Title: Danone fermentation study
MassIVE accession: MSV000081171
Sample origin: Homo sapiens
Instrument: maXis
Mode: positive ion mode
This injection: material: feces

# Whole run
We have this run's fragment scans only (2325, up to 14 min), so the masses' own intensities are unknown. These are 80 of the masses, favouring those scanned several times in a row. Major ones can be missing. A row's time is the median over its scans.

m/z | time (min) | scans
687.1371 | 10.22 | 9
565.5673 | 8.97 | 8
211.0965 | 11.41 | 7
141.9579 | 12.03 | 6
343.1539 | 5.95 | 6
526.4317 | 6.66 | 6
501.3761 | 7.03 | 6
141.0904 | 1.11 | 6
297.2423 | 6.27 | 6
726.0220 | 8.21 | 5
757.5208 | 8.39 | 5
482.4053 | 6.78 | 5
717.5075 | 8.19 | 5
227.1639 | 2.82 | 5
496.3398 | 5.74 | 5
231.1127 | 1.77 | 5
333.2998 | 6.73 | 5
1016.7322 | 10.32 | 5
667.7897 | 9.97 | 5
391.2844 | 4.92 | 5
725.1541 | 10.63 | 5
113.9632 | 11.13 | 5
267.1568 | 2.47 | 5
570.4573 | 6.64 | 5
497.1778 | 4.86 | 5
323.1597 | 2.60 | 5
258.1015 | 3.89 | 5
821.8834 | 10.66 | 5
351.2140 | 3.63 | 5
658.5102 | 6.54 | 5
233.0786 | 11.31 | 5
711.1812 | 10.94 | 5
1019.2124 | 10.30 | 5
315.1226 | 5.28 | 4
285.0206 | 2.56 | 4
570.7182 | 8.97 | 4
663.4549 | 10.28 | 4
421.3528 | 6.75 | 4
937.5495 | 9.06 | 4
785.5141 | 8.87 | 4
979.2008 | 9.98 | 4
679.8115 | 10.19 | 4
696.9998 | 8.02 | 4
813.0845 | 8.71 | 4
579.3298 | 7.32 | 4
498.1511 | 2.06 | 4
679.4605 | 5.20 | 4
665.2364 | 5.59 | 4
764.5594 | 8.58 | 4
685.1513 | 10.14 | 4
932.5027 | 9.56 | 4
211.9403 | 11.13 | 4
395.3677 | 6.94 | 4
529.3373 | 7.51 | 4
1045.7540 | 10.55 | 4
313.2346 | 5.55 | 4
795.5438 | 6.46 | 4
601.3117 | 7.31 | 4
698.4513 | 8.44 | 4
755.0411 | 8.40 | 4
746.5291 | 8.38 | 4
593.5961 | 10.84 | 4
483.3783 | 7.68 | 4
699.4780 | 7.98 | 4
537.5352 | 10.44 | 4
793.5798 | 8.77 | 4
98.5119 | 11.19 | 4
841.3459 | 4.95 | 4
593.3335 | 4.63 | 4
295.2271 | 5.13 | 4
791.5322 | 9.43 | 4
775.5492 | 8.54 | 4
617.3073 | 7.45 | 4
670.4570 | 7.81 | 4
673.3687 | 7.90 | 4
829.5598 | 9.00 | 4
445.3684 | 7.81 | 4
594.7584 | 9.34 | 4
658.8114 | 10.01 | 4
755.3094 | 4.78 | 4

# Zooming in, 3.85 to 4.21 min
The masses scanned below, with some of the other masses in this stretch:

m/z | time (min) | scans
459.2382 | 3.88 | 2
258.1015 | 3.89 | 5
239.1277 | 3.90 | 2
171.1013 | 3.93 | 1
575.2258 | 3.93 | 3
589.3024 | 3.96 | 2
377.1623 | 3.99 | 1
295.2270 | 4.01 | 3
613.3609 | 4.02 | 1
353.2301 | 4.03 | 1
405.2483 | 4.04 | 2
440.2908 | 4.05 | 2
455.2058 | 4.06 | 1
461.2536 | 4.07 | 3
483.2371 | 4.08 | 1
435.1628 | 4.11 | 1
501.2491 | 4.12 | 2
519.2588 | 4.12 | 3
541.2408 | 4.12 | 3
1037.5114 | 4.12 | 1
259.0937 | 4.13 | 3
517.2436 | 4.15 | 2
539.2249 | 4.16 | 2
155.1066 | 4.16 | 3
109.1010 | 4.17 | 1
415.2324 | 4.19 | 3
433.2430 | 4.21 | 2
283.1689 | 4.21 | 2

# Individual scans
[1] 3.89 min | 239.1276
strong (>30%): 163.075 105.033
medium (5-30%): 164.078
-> C13H19O4+; most likely C13H18O4 as [M+H]+. No structure assigned. Confidence 1.00. Likely class: Benzene and substituted derivatives.

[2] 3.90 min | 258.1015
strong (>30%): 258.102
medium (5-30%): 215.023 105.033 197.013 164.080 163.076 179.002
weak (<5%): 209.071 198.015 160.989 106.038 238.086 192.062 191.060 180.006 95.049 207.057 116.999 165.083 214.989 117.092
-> Reads as calcium adduct ion (CaC10H20NO4+). Confidence 0.52.

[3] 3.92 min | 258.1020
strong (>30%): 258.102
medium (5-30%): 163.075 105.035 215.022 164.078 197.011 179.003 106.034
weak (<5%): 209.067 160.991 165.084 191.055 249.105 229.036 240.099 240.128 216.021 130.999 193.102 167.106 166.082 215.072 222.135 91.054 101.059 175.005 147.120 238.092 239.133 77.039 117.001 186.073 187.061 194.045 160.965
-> Reads as calcium adduct ion (CaC10H20NO4+). Confidence 0.52.

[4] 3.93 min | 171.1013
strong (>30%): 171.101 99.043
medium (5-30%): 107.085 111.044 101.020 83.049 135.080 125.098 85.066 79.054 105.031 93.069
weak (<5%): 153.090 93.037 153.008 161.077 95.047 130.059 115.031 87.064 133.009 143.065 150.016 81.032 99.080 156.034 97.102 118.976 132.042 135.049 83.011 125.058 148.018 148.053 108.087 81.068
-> C9H15O3+; most likely C9H14O3 as [M+H]+. No structure assigned. Confidence 0.91.

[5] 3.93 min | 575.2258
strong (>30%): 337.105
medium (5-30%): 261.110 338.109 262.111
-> Ion formula probably C31H36NaO9+. Confidence 0.60.

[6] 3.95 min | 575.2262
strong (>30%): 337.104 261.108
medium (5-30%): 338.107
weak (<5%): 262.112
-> Ion formula probably C31H36NaO9+. Confidence 0.60.

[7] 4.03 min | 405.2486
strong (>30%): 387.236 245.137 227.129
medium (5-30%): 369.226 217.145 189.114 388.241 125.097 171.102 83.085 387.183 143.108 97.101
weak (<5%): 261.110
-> Precursor loses 2 H2O to 369.226. Ion formula probably C20H37O8+.

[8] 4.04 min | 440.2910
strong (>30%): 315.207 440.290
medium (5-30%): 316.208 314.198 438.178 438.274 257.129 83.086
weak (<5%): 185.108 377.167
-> C26H38N3O3+; most likely C26H37N3O3 as [M+H]+. No structure assigned. A better scan would help confirm this. Confidence 0.74.

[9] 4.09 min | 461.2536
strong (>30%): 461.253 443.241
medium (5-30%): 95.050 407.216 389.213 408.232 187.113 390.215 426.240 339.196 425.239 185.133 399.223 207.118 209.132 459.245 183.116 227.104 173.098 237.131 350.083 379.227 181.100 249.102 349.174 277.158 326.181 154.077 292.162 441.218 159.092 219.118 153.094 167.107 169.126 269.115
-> Precursor loses H2O to 443.241. Ion formula probably C26H37O7+.

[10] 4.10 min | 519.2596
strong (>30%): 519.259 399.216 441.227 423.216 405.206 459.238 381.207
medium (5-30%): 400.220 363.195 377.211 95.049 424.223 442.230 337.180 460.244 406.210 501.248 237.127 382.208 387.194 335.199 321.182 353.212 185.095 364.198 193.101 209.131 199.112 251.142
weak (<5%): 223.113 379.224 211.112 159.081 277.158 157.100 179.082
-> Precursor loses H2O to 501.248, C2H4O2 to 459.238. C28H39O9+; most likely C28H38O9 as [M+H]+. No structure assigned. Confidence 0.80.

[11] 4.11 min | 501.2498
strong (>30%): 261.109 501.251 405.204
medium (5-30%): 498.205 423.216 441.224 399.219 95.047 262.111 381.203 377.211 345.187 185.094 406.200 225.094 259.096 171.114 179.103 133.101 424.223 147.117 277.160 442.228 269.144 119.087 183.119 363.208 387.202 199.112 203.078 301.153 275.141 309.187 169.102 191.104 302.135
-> Appears at about the same time as scan 10, and the two masses fit one molecule, C28H38O9, as [M+H]+ there and [M+H-H2O]+ here. The ion is then C28H37O8+.

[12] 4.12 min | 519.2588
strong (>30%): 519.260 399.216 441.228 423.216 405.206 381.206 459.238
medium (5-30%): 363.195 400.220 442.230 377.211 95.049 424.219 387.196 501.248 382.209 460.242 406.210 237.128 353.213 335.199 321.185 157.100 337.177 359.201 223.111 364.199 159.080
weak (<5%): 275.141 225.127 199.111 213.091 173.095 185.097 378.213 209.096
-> Precursor loses H2O to 501.248, C2H4O2 to 459.238. C28H39O9+; most likely C28H38O9 as [M+H]+. No structure assigned. Confidence 0.80.

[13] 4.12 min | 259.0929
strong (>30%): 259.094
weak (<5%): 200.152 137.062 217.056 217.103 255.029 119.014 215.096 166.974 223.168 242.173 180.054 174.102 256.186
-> Ion formula probably C13H16NaO4+. A better scan would help confirm this.

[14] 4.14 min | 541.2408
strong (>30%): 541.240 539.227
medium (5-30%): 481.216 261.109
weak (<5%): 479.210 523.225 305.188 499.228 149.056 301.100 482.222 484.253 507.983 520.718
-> Appears at about the same time as scan 10, and the two masses fit one molecule, C28H38O9, as [M+H]+ there and [M+Na]+ here. The ion is then C28H38NaO9+.

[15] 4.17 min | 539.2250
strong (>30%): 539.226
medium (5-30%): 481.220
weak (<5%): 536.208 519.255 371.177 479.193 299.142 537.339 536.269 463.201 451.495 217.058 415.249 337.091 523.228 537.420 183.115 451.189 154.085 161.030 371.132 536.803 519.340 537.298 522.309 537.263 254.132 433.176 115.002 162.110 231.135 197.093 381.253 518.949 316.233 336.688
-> Ion formula probably C28H36NaO9+. A better scan would help confirm this.

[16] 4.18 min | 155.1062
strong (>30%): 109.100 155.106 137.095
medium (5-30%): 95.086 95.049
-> C9H15O2+; most likely C9H14O2 as [M+H]+. No structure assigned. Confidence 0.98.
Chance of each structure for C9H14O2 [M+H]+:
0.43 2-nonen-4-olide, CCCCCC1C=CC(=O)O1
0.05 2-butan-2-yl-2,3-dihydropyran-6-one, CCC(C)C1CC=CC(=O)O1
0.03 2-butyl-3-methyl-2H-furan-5-one, CCCCC1OC(=O)C=C1C
0.49 other

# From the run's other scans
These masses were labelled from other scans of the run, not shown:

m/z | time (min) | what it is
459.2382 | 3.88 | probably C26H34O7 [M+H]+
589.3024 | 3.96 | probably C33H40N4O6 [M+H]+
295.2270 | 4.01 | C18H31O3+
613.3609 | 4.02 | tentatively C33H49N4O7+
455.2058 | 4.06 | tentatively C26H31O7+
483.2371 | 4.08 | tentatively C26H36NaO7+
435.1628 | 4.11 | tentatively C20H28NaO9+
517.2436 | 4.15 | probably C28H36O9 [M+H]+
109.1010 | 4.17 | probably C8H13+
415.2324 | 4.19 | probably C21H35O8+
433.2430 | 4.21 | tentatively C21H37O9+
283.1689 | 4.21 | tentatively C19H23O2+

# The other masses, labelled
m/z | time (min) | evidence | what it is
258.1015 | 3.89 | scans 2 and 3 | probably a calcium adduct ion
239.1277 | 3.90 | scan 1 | probably C13H18O4 [M+H]+
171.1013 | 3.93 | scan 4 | probably C9H14O3 [M+H]+
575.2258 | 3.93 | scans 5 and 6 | tentatively C31H36NaO9+
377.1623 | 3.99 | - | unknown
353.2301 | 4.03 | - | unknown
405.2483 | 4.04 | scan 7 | tentatively C20H37O8+
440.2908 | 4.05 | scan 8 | probably C26H37N3O3 [M+H]+
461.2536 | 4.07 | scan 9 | tentatively C26H37O7+
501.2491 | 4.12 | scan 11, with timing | probably [M+H-H2O]+ of the molecule that gives 519.2588 (C28H38O9)
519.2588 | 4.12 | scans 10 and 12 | probably C28H38O9 [M+H]+
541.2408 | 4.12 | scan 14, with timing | probably [M+Na]+ of the molecule that gives 519.2588 (C28H38O9)
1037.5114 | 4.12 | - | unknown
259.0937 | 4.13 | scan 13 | tentatively C13H16NaO4+
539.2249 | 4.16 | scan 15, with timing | probably [M+Na]+ of the molecule that gives 517.2436 (C28H36O9)
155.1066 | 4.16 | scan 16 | probably C9H14O2 [M+H]+

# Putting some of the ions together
- At 4.12 min, 3 masses probably come from one molecule, C28H38O9: 519.2588 [M+H]+, 541.2408 [M+Na]+ and 501.2491 [M+H-H2O]+.
- At 4.15 min, 2 masses probably come from one molecule, C28H36O9: 517.2436 [M+H]+ and 539.2249 [M+Na]+.